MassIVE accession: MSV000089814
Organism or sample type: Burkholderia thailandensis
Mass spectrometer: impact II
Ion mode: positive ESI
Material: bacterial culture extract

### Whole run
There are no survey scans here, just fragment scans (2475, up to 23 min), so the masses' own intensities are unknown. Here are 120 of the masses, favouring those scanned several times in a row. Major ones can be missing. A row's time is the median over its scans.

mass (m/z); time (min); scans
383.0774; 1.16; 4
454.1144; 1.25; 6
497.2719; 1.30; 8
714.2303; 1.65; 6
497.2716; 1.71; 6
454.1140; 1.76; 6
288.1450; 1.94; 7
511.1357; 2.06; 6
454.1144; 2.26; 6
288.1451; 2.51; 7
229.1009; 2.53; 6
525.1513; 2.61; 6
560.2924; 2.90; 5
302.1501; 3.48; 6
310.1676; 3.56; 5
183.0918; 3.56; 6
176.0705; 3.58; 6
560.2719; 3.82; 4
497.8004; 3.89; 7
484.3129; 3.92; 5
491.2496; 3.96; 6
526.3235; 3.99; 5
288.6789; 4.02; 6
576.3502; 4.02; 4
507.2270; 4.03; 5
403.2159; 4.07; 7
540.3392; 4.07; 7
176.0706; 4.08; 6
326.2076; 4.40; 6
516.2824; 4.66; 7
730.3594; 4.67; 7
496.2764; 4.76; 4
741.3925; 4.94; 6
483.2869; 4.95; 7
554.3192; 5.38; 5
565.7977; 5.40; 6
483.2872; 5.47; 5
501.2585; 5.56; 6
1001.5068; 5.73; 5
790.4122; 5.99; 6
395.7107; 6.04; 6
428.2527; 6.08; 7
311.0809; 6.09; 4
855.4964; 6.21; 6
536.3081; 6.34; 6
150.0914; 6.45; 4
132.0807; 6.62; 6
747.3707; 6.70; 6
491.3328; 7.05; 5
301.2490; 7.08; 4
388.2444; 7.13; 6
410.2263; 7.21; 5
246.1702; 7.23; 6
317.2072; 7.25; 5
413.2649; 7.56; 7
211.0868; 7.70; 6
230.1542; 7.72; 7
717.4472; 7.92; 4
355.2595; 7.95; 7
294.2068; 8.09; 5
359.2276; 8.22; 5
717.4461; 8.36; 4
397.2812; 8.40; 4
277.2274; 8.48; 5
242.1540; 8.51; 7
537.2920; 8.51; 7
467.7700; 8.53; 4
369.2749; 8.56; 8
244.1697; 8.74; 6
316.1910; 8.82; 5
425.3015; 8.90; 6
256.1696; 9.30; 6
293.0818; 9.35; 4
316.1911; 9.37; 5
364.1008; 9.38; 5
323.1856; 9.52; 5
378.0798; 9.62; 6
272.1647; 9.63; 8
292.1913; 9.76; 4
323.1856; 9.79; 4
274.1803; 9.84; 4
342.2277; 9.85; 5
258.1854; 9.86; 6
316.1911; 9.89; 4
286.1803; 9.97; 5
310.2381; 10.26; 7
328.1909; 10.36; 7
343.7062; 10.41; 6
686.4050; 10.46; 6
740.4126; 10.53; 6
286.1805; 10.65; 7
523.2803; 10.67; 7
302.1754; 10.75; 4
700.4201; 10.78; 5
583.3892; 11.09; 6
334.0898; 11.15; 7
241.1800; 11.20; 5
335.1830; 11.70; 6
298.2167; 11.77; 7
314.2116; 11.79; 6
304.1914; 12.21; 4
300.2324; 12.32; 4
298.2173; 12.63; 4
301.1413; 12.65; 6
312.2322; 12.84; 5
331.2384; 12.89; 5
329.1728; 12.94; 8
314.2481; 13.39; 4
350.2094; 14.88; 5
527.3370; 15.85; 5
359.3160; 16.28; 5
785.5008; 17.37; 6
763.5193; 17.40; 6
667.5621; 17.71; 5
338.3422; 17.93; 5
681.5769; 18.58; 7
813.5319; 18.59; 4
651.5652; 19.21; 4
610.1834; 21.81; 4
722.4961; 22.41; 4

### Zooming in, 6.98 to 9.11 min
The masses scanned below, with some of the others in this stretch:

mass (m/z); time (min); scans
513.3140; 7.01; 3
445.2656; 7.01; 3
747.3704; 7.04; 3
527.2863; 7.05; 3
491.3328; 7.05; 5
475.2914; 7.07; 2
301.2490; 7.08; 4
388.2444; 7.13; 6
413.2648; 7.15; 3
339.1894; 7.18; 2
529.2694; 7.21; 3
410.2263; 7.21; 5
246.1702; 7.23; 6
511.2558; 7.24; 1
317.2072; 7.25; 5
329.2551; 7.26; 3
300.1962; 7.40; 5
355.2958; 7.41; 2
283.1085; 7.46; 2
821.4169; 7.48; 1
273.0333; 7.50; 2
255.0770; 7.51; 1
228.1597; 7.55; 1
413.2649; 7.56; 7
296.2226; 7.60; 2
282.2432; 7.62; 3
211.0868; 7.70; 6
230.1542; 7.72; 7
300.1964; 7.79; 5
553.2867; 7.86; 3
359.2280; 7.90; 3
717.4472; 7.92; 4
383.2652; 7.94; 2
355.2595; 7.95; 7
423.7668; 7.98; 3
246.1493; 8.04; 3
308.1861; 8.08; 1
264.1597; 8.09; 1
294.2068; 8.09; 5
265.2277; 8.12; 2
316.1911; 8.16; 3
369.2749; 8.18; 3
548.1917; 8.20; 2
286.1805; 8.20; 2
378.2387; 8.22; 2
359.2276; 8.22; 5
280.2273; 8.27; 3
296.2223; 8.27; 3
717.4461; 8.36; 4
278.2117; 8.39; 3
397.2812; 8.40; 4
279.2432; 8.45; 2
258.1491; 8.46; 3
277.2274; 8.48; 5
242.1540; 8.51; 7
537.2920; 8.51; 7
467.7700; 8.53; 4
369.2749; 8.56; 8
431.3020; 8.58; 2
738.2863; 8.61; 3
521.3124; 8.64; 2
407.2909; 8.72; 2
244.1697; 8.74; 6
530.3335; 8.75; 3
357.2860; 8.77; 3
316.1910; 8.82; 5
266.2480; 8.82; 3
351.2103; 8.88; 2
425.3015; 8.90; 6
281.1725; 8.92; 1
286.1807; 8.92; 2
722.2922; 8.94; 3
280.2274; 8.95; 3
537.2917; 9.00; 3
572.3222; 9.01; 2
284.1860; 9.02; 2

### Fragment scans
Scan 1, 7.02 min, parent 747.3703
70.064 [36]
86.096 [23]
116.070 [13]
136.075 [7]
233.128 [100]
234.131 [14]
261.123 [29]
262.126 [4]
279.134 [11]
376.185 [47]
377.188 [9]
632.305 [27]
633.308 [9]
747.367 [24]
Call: C39H51N6O9+; most likely C39H50N6O9 as [M+H]+. No structure assigned. Likely class: Polypeptides.
Assigned peaks: 747.367 precursor; 279.134 C14H19N2O4+; 261.123 C14H17N2O3+; 233.128 C13H17N2O2+; 136.075 C8H10NO+; 116.070 C5H10NO2+; 86.096 C5H12N+; 70.064 C4H8N+
Candidates for C39H50N6O9 [M+H]+, with the chance of each: CC(C)CC(NC(=O)C(Cc1ccccc1)NC(=O)C1CCC(=O)N1)C(=O)N1CCCC1C(=O)NC(Cc1ccc(O)cc1)C(=O)N1CCCC1C(=O)O (in silico) 16%; something else 84%

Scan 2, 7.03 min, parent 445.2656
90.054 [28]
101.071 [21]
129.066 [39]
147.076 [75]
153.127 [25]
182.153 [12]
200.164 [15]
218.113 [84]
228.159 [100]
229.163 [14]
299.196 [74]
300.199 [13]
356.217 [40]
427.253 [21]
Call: C20H37N4O7+; most likely C20H36N4O7 as [M+H]+. No structure assigned. Likely class: Polypeptides.
Assigned peaks: 356.217 C17H30N3O5+; 299.196 C15H27N2O4+; 228.159 C12H22NO3+; 218.113 C8H16N3O4+; 200.164 C11H22NO2+; 182.153 C11H20NO+; 153.127 C10H17O+; 147.076 C5H11N2O3+; 129.066 C5H9N2O2+; 101.071 C4H9N2O+; 90.054 C3H8NO2+
Candidates for C20H36N4O7 [M+H]+, with the chance of each: CCCCCCCC(O)CC(=O)NCC(=O)NC(C)C(=O)NCC(=O)NC(C)C(=O)O (in silico) 15%; something else 85%

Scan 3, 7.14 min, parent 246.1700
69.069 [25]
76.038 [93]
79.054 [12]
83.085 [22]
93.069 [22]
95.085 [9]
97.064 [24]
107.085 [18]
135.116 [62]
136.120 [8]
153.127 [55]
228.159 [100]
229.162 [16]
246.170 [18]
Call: Neutral formula C12H23NO4 ([M+H]+); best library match 3-hydroxydecanoyl glycine, SMILES CCCCCCCC(O)CC(=O)NCC(=O)O.
Assigned peaks: 246.170 precursor; 228.159 C12H22NO3+; 153.127 C10H17O+; 135.116 C10H15+; 107.085 C8H11+; 97.064 C6H9O+; 95.085 C7H11+; 93.069 C7H9+; 83.085 C6H11+; 79.054 C6H7+; 76.038 C2H6NO2+; 69.069 C5H9+

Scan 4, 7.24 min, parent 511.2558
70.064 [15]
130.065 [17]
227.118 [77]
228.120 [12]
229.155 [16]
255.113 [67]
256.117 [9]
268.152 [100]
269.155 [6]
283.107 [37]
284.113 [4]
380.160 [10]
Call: C27H35N4O6+; most likely C27H34N4O6 as [M+H]+. No structure assigned.
Assigned peaks: 380.160 C21H22N3O4+; 283.107 C16H15N2O3+; 255.113 C15H15N2O2+; 229.155 C11H21N2O3+; 227.118 C14H15N2O+; 130.065 C9H8N+; 70.064 C4H8N+

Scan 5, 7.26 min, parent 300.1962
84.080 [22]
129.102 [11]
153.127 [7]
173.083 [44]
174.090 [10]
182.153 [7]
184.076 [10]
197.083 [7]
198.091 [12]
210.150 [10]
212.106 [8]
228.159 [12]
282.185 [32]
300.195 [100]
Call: C19H26NO2+; most likely C19H25NO2 as [M+H]+. No structure assigned. Likely class: Quinolines and derivatives.
Assigned peaks: 300.195 precursor; 282.185 C19H24NO+; 212.106 C14H14NO+; 210.150 C12H20NO2+; 198.091 C13H12NO+; 197.083 C13H11NO+•; 184.076 C12H10NO+; 182.153 C11H20NO+; 173.083 C11H11NO+•; 153.127 C10H17O+; 84.080 C5H10N+
Candidates for C19H25NO2 [M+H]+, with the chance of each: 1-hydroxy-3-methyl-2-[(E)-non-2-enyl]quinolin-4-one, CCCCCCC=CCc1c(C)c(=O)c2ccccc2n1O 29%; 2-[(E)-1-hydroxynon-2-enyl]-3-methyl-1H-quinolin-4-one, CCCCCCC=CC(O)c1[nH]c2ccccc2c(=O)c1C 8%; something else 63%

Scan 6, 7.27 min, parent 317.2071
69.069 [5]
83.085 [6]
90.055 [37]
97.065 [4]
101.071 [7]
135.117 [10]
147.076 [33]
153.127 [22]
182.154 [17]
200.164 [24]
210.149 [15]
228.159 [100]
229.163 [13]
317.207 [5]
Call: C15H29N2O5+; most likely C15H28N2O5 as [M+H]+. No structure assigned. Likely class: Carboxylic acids and derivatives.
Assigned peaks: 317.207 precursor; 228.159 C12H22NO3+; 210.149 C12H20NO2+; 200.164 C11H22NO2+; 182.154 C11H20NO+; 153.127 C10H17O+; 147.076 C5H11N2O3+; 135.117 C10H15+; 101.071 C4H9N2O+; 97.065 C6H9O+; 90.055 C3H8NO2+; 83.085 C6H11+; 69.069 C5H9+
Candidates for C15H28N2O5 [M+H]+, with the chance of each: CCCCCCCC(O)CC(=O)NCC(=O)NC(C)C(=O)O (in silico) 21%; something else 79%

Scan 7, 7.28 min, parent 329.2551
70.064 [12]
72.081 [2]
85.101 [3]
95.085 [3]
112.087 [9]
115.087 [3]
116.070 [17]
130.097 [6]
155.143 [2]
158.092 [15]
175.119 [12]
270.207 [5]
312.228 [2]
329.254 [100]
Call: C10:0 N-Acyl Arginine, C16H32N4O3, [M+H]+, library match (level 2). SMILES CCCCCCCCCC(=O)NC(CCCN=C(N)N)C(=O)O.
Assigned peaks: 329.254 precursor; 312.228 C16H30N3O3+; 270.207 C15H28NO3+ (piece *CCCC(NC(=O)CCCCCCCCC)C(=O)O); 175.119 C6H15N4O2+ (piece *NC(CCCN=C(N)N)C(=O)O); 158.092 C6H12N3O2+ (piece *C(CCCN=C(N)N)C(=O)O); 155.143 C10H19O+ (piece *C(=O)CCCCCCCCC); 130.097 C5H12N3O+; 116.070 C5H10NO2+; 115.087 C5H11N2O+; 112.087 C5H10N3+; 95.085 C7H11+; 85.101 C6H13+ (piece *CCCCCC); 72.081 C4H10N+; 70.064 C4H8N+

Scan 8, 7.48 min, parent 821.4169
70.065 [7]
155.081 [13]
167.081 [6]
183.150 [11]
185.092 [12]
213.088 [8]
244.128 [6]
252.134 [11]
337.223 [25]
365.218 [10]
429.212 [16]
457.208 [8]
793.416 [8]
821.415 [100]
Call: C41H57N8O10+; most likely C41H56N8O10 as [M+H]+. No structure assigned. Likely class: Carboxylic acids and derivatives.
Assigned peaks: 821.415 precursor; 252.134 C12H18N3O3+; 185.092 C8H13N2O3+; 183.150 C10H19N2O+; 167.081 C8H11N2O2+; 155.081 C7H11N2O2+; 70.065 C4H8N+

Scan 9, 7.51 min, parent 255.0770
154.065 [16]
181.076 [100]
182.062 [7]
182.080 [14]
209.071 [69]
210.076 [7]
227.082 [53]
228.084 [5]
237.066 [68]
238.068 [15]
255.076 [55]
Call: C14H11N2O3+; most likely C14H10N2O3 as [M+H]+. No structure assigned.
Assigned peaks: 255.076 precursor; 237.066 C14H9N2O2+; 227.082 C13H11N2O2+; 209.071 C13H9N2O+; 181.076 C12H9N2+; 154.065 C11H8N+
Candidates for C14H10N2O3 [M+H]+, with the chance of each: 9H-Pyrido(3,4-b)indole-3-carboxylic acid, 1-acetyl-, CC(=O)c1nc(C(=O)O)cc2c1[nH]c1ccccc12 15%; O=C(O)c1cc2c([nH]c3ccccc32)c(C=CO)n1 (in silico) 10%; something else 75%

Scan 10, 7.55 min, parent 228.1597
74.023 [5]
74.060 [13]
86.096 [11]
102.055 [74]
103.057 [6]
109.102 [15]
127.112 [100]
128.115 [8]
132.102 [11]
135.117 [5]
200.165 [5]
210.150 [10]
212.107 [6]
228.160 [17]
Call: Formula C12H21NO3, ion [M+H]+. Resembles C8-homoserine lactone (CCCCCCCC(=O)NC1CCOC1=O) but not peak for peak; possibly an isomer.
Assigned peaks: 228.160 precursor; 200.165 C11H22NO2+; 127.112 C8H15O+; 109.102 C8H13+; 102.055 C4H8NO2+

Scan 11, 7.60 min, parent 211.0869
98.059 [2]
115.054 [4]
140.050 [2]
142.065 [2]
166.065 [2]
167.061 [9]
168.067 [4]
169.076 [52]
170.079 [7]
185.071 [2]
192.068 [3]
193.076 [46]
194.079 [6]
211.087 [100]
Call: [M+H]+, C13H10N2O, c12ccccc1[nH]c1c(C(C)=O)nccc12, 1-acetyl beta carboline [level 2].
Assigned peaks: 211.087 precursor; 193.076 C13H9N2+; 185.071 C11H9N2O+; 169.076 C11H9N2+; 167.061 C11H7N2+; 166.065 C12H8N+

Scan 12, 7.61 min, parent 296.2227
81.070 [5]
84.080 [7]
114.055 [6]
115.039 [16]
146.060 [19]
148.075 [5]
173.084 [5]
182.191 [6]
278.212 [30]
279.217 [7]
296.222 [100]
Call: The ion is C17H30NO3+.
Assigned peaks: 296.222 precursor; 278.212 C17H28NO2+; 182.191 C12H24N+; 148.075 C9H10NO+; 146.060 C9H8NO+; 115.039 C5H7O3+; 114.055 C5H8NO2+; 84.080 C5H10N+; 81.070 C6H9+

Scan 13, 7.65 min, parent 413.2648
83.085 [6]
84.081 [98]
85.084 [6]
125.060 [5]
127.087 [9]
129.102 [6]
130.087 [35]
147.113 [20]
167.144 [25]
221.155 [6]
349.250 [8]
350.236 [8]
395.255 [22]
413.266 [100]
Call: C21H37N2O6+; most likely C21H36N2O6 as [M+H]+. No structure assigned. Likely class: Carboxylic acids and derivatives.
Assigned peaks: 413.266 precursor; 395.255 C21H35N2O5+; 167.144 C11H19O+; 147.113 C6H15N2O2+; 130.087 C6H12NO2+; 129.102 C6H13N2O+; 127.087 C6H11N2O+; 125.060 C7H9O2+; 84.081 C5H10N+; 83.085 C6H11+

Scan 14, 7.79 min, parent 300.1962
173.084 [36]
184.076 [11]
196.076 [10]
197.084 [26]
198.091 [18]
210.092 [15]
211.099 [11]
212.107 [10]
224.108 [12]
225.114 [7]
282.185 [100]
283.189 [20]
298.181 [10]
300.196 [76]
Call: C19H26NO2+; most likely C19H25NO2 as [M+H]+. No structure assigned. Likely class: Quinolines and derivatives.
Assigned peaks: 300.196 precursor; 282.185 C19H24NO+; 212.107 C14H14NO+; 211.099 C14H13NO+•; 198.091 C13H12NO+; 197.084 C13H11NO+•; 184.076 C12H10NO+; 173.084 C11H11NO+•

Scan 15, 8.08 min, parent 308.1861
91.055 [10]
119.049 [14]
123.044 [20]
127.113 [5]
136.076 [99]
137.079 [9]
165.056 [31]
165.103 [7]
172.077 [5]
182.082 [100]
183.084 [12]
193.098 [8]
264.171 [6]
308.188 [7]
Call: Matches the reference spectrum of Tyr-C8:0. Formula C17H25NO4, ion [M+H]+, structure CCCCCCCC(=O)NC(Cc1ccc(O)cc1)C(=O)O.
Assigned peaks: 308.188 precursor; 182.082 C9H12NO3+ (piece *NC(Cc1ccc(O)cc1)C(=O)O); 165.056 C9H9O3+ (piece *C(Cc1ccc(O)cc1)C(=O)O); 136.076 C8H10NO+ tyrosine immonium; 127.113 C8H15O+ (piece *C(=O)CCCCCCC); 123.044 C7H7O2+; 119.049 C8H7O+; 91.055 C7H7+ benzyl/tropylium

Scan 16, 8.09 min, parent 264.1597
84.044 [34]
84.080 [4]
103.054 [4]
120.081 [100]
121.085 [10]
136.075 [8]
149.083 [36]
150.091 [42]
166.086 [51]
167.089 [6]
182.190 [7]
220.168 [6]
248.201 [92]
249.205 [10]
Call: C15H22NO3+; most likely C15H21NO3 as [M+H]+. No structure assigned. Likely class: Carboxylic acids and derivatives.
Assigned peaks: 166.086 C9H12NO2+; 150.091 C9H12NO+; 149.083 C9H11NO+•; 136.075 C8H10NO+; 120.081 C8H10N+; 103.054 C8H7+; 84.044 C4H6NO+

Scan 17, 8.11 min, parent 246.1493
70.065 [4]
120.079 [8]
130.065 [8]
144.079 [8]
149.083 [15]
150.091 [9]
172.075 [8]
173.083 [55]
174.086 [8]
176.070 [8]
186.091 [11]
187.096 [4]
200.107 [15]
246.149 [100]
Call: C15H20NO2+; most likely C15H19NO2 as [M+H]+. No structure assigned. Likely class: Quinolines and derivatives.
Assigned peaks: 246.149 precursor; 200.107 C13H14NO+; 186.091 C12H12NO+; 176.070 C10H10NO2+; 173.083 C11H11NO+•; 172.075 C11H10NO+; 150.091 C9H12NO+; 149.083 C9H11NO+•; 130.065 C9H8N+; 70.065 C4H8N+

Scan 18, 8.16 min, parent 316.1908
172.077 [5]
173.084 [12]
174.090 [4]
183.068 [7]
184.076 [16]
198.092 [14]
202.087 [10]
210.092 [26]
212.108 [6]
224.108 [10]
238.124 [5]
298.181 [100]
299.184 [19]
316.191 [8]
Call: C19H26NO3+; most likely C19H25NO3 as [M+H]+. No structure assigned.
Assigned peaks: 316.191 precursor; 298.181 C19H24NO2+; 202.087 C12H12NO2+; 198.092 C13H12NO+; 184.076 C12H10NO+; 173.084 C11H11NO+•; 172.077 C11H10NO+

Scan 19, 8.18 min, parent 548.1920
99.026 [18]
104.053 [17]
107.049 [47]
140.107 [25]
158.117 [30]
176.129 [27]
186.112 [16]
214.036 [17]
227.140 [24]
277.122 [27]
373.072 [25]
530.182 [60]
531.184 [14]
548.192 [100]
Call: C23H38N3O6S3+; most likely C23H37N3O6S3 as [M+H]+. No structure assigned. Likely class: Peptidomimetics.
Assigned peaks: 548.192 precursor; 530.182 C23H36N3O5S3+; 373.072 C15H21N2O3S3+; 227.140 C11H19N2O3+; 214.036 C9H12NOS2+; 186.112 C9H16NO3+; 176.129 C8H18NO3+; 158.117 C8H16NO2+; 140.107 C8H14NO+; 107.049 C7H7O+; 104.053 C4H10NS+; 99.026 C5H7S+

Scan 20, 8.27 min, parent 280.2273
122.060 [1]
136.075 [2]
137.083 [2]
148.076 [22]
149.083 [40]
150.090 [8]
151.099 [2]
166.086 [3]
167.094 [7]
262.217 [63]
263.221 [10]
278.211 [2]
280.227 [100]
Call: C17H30NO2+; most likely C17H29NO2 as [M+H]+. No structure assigned.
Assigned peaks: 280.227 precursor; 262.217 C17H28NO+; 167.094 C9H13NO2+•; 166.086 C9H12NO2+; 149.083 C9H11NO+•; 148.076 C9H10NO+

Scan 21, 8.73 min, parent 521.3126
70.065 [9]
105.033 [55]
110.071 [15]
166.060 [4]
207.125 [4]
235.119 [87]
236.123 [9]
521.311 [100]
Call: Small ions: 110.071 C5H8N3+, 70.065 C4H8N+. Often a marker: 110.071 (histidine immonium); isomers are possible.

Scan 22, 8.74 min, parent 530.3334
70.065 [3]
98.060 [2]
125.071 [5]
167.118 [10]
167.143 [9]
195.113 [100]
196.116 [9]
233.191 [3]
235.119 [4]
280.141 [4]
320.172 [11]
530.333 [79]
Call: Small ions: 167.143 C11H19O+, 167.118 C9H15N2O+, 125.071 C6H9N2O+. Ranked ion formulas (unconfirmed): C28H44N5O5+ 0.12.

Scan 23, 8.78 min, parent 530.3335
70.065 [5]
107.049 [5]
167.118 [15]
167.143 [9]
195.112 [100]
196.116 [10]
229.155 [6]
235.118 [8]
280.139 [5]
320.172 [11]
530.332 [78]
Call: Small ions: 167.143 C11H19O+, 167.118 C9H15N2O+, 70.065 C4H8N+.

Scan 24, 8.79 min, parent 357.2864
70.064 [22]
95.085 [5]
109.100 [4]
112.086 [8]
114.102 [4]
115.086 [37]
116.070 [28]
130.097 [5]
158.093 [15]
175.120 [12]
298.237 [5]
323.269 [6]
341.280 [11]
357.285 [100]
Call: Tentatively Arg-C12:0, CCCCCCCCCCCC(=O)NC(CCCNC(=N)N)C(=O)O or a related isomer (C18H36N4O3, [M+H]+).
Assigned peaks: 357.285 precursor; 298.237 C17H32NO3+; 175.120 C6H15N4O2+; 158.093 C6H12N3O2+; 130.097 C5H12N3O+; 116.070 C5H10NO2+; 115.086 C5H11N2O+; 114.102 C5H12N3+; 95.085 C7H11+; 70.064 C4H8N+

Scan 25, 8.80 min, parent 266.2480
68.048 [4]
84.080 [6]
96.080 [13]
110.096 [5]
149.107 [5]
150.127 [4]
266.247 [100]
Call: The ion is C17H32NO+. This scan alone may not settle the call.
Assigned peaks: 266.247 precursor; 150.127 C10H16N+; 110.096 C7H12N+; 96.080 C6H10N+; 84.080 C5H10N+

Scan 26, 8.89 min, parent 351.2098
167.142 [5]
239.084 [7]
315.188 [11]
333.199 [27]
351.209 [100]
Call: C19H31N2O2S+; most likely C19H30N2O2S as [M+H]+. No structure assigned.
Assigned peaks: 351.209 precursor; 333.199 C19H29N2OS+; 315.188 C19H27N2S+; 239.084 C11H15N2O2S+

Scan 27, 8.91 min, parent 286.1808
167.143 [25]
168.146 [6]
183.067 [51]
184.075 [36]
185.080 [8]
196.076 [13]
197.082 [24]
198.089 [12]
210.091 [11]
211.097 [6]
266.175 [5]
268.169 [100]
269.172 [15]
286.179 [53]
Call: Ranked ion formulas (unconfirmed): C18H24NO2+ 0.89. Top candidate: [M+H]+ of C18H23NO2. Under C18H24NO2+: assigned ions: 268.169 C18H22NO+, 184.075 C12H10NO+, 167.143 C11H19O+.

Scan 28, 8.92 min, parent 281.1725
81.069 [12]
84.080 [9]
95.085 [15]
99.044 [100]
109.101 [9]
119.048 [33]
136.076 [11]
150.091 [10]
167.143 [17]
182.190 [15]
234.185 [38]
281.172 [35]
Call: Tentative composition C14H26NaO4+. The call may need more than this one scan.
Assigned peaks: 281.172 precursor; 167.143 C11H19O+; 119.048 C8H7O+; 109.101 C8H13+; 99.044 C5H7O2+; 95.085 C7H11+; 81.069 C6H9+

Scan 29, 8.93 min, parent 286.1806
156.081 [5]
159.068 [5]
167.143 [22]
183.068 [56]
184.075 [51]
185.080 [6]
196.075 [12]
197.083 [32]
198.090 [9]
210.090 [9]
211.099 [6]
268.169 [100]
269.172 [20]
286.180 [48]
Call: Neutral losses: H2O to 268.169. Small ions: 167.143 C11H19O+, 156.081 C11H10N+.

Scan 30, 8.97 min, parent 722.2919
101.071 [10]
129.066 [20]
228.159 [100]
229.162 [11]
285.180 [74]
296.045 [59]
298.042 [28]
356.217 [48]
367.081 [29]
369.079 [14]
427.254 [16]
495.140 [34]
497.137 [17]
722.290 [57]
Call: Small ions: 129.066 C5H9N2O2+, 101.071 C4H9N2O+. Ranked ion formulas (unconfirmed): C37H44N3O12+ 0.40.

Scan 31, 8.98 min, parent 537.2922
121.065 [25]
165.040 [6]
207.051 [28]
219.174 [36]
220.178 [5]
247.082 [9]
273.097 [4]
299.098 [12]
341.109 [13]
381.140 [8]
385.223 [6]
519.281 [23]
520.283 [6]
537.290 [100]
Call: C26H41N4O8+; most likely C26H40N4O8 as [M+H]+. No structure assigned.
Assigned peaks: 537.290 precursor; 519.281 C26H39N4O7+; 381.140 C16H21N4O7+; 341.109 C13H17N4O7+; 299.098 C11H15N4O6+; 247.082 C11H11N4O3+; 219.174 C15H23O+; 207.051 C8H7N4O3+; 121.065 C8H9O+

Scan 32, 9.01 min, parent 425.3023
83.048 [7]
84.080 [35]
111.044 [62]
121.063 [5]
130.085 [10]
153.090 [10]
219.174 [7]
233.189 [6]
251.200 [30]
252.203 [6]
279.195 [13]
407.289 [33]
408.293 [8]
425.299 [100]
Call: Tentative composition C23H41N2O5+.
Assigned peaks: 425.299 precursor; 279.195 C17H27O3+; 251.200 C16H27O2+; 233.189 C16H25O+; 219.174 C15H23O+; 130.085 C6H12NO2+; 111.044 C6H7O2+; 84.080 C5H10N+; 83.048 C5H7O+

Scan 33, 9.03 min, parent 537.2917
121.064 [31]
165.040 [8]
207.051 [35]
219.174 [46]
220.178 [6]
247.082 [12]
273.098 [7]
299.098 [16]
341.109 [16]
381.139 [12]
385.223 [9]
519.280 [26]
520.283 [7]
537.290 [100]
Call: C26H41N4O8+; most likely C26H40N4O8 as [M+H]+. No structure assigned.
Assigned peaks: 537.290 precursor; 519.280 C26H39N4O7+; 381.139 C16H21N4O7+; 341.109 C13H17N4O7+; 299.098 C11H15N4O6+; 247.082 C11H11N4O3+; 219.174 C15H23O+; 121.064 C8H9O+

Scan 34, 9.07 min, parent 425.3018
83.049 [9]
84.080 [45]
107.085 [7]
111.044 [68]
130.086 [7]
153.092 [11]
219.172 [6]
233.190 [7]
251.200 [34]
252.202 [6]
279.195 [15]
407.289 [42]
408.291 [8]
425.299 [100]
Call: Tentative composition C23H41N2O5+.
Assigned peaks: 425.299 precursor; 279.195 C17H27O3+; 251.200 C16H27O2+; 233.190 C16H25O+; 153.092 C9H13O2+; 130.086 C6H12NO2+; 111.044 C6H7O2+; 107.085 C8H11+; 84.080 C5H10N+; 83.049 C5H7O+

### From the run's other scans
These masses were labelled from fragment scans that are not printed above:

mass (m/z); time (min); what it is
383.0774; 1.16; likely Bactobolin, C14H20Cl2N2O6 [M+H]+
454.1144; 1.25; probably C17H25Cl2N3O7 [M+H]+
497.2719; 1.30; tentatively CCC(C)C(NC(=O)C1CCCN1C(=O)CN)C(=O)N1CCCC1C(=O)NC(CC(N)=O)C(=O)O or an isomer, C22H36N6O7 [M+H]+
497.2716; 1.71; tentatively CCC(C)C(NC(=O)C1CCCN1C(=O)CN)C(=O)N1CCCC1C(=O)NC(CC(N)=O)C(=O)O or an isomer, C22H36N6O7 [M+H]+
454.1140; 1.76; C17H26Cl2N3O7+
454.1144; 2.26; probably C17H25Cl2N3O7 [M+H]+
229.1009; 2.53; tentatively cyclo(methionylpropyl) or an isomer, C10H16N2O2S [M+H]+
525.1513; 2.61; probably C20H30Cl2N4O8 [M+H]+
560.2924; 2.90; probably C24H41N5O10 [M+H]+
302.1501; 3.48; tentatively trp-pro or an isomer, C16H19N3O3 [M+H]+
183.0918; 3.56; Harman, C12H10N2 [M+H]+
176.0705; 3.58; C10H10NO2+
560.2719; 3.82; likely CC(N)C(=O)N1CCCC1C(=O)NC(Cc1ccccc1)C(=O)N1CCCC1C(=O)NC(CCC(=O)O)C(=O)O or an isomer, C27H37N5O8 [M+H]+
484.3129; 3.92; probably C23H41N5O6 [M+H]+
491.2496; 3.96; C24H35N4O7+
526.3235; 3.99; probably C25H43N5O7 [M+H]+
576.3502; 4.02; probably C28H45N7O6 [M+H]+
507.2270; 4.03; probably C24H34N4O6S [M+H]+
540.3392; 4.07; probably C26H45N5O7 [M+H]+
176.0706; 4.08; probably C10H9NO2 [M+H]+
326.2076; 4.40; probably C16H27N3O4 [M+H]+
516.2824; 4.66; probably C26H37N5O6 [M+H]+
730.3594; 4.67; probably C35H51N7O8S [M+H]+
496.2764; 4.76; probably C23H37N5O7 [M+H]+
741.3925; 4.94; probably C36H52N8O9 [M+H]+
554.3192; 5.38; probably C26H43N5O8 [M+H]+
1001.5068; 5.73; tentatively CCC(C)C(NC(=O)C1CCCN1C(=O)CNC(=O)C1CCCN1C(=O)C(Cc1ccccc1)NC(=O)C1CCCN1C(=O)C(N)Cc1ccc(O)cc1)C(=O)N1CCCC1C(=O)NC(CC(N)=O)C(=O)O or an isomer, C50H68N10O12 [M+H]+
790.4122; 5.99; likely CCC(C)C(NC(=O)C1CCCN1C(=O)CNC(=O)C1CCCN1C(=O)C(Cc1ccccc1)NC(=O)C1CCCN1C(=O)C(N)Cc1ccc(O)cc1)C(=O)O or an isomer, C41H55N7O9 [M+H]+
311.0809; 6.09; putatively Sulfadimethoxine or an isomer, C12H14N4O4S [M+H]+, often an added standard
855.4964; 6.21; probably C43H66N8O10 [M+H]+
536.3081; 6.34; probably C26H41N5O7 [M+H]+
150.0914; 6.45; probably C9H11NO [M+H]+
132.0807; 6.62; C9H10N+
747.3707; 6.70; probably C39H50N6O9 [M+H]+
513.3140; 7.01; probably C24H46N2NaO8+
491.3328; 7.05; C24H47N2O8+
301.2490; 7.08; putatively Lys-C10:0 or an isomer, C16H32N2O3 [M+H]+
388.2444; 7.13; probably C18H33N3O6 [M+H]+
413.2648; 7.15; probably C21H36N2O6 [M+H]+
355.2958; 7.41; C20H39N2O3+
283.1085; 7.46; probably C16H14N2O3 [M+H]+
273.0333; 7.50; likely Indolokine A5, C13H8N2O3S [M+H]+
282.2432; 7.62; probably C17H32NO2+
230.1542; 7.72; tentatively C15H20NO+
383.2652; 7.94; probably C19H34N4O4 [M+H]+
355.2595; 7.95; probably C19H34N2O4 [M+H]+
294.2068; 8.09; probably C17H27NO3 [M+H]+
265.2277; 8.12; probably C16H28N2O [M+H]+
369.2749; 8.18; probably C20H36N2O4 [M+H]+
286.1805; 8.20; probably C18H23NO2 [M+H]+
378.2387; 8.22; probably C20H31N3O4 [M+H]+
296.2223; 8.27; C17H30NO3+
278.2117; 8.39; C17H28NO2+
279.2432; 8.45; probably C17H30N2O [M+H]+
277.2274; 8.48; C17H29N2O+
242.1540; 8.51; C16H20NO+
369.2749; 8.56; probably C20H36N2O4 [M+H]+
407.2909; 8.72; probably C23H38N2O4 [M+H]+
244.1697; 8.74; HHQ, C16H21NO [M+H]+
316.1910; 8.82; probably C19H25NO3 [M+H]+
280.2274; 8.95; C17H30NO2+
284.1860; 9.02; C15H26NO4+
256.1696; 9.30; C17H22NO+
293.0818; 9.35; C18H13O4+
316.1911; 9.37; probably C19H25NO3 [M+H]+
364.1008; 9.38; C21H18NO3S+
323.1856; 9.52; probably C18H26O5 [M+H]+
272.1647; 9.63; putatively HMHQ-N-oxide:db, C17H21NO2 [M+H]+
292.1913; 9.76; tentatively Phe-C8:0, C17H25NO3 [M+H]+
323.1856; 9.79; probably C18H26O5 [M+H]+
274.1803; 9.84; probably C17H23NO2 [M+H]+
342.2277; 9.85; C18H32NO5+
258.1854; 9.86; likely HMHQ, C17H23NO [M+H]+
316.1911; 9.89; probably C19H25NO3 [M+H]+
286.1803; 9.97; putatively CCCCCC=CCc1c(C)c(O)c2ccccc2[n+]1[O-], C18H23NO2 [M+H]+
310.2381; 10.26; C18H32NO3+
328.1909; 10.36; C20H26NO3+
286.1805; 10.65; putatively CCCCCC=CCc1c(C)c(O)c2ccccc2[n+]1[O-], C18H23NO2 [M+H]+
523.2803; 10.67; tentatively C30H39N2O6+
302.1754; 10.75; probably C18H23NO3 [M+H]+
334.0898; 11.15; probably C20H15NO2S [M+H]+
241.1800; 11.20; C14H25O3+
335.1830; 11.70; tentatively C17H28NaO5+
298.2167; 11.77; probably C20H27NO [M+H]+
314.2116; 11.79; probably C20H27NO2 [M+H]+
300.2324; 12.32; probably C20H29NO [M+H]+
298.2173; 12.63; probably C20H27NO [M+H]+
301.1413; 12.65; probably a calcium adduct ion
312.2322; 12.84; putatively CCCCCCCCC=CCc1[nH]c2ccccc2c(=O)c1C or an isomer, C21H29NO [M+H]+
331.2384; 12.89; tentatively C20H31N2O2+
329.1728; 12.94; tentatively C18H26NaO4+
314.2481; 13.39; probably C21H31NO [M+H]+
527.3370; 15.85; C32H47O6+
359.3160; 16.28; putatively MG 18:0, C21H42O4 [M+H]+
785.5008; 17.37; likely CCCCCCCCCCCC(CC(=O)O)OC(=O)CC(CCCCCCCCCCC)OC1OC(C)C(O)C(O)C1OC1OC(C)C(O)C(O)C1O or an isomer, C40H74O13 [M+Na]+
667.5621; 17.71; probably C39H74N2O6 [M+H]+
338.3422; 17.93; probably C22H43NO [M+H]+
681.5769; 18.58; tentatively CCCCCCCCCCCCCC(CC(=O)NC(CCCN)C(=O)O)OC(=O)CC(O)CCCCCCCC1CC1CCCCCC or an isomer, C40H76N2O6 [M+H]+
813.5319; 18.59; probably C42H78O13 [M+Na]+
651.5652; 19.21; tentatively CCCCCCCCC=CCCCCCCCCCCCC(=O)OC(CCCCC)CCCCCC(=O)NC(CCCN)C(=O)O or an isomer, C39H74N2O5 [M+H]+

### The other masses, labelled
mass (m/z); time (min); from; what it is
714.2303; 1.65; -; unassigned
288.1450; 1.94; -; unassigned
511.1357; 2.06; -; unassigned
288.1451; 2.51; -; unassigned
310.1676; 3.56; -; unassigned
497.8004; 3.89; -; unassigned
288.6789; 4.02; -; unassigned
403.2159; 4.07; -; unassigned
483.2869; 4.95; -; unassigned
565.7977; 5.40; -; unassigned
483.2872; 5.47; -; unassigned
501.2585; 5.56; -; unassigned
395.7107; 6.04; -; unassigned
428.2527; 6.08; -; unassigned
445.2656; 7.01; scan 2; probably C20H36N4O7 [M+H]+
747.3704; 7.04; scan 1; probably C39H50N6O9 [M+H]+
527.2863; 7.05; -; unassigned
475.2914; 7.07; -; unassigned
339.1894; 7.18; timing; probably [M+Na]+ of the molecule that gives 317.2072 (C15H28N2O5)
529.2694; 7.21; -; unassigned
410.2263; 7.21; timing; probably [M+Na]+ of the molecule that gives 388.2444 (C18H33N3O6)
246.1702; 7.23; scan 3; putatively 3-hydroxydecanoyl glycine, C12H23NO4 [M+H]+
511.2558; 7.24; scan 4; probably C27H34N4O6 [M+H]+
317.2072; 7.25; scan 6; probably C15H28N2O5 [M+H]+
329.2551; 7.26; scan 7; putatively C10:0 N-Acyl Arginine, C16H32N4O3 [M+H]+
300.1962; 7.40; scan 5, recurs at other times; probably C19H25NO2 [M+H]+ (perhaps background, or a peak's tail)
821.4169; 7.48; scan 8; probably C41H56N8O10 [M+H]+
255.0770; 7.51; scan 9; probably C14H10N2O3 [M+H]+
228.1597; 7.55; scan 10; tentatively C8-homoserine lactone or an isomer, C12H21NO3 [M+H]+
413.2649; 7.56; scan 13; probably C21H36N2O6 [M+H]+
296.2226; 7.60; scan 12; C17H30NO3+
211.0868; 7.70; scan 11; putatively 1-acetyl beta carboline, C13H10N2O [M+H]+
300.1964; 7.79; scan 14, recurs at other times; probably C19H25NO2 [M+H]+ (perhaps background, or a peak's tail)
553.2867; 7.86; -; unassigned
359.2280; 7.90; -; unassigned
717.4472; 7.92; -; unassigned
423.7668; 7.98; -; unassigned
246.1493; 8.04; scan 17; probably C15H19NO2 [M+H]+
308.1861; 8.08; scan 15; putatively Tyr-C8:0, C17H25NO4 [M+H]+
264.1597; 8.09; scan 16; probably C15H21NO3 [M+H]+
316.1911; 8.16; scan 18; probably C19H25NO3 [M+H]+
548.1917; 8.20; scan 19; probably C23H37N3O6S3 [M+H]+
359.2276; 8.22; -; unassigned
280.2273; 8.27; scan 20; probably C17H29NO2 [M+H]+
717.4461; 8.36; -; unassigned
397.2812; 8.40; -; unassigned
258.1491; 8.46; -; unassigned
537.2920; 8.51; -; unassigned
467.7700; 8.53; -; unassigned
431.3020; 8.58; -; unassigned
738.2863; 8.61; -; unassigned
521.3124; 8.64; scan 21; unassigned
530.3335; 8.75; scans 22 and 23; unassigned
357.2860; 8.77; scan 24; tentatively Arg-C12:0 or an isomer, C18H36N4O3 [M+H]+
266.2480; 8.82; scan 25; probably C17H32NO+
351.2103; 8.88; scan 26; probably C19H30N2O2S [M+H]+
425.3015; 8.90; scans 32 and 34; tentatively C23H41N2O5+
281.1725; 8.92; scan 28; tentatively C14H26NaO4+
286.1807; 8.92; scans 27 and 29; unassigned
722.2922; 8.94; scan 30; unassigned
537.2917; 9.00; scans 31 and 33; probably C26H40N4O8 [M+H]+
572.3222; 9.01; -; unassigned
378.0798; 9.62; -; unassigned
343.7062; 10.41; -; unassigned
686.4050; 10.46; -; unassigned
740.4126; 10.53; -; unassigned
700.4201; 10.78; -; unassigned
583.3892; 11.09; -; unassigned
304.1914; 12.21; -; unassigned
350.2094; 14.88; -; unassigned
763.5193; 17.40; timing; probably [M+H]+ of the molecule that gives 785.5008 (C40H74O13)
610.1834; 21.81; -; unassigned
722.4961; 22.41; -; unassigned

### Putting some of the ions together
- At 7.13 min, 2 masses probably come from one molecule, C18H33N3O6: 388.2444 [M+H]+ and 410.2263 [M+Na]+.
- At 7.25 min, 2 masses probably come from one molecule, C15H28N2O5: 317.2072 [M+H]+ and 339.1894 [M+Na]+.
- At 17.37 min, 2 masses probably come from one molecule, likely CCCCCCCCCCCC(CC(=O)O)OC(=O)CC(CCCCCCCCCCC)OC1OC(C)C(O)C(O)C1OC1OC(C)C(O)C(O)C1O or an isomer (C40H74O13): 785.5008 [M+Na]+ and 763.5193 [M+H]+.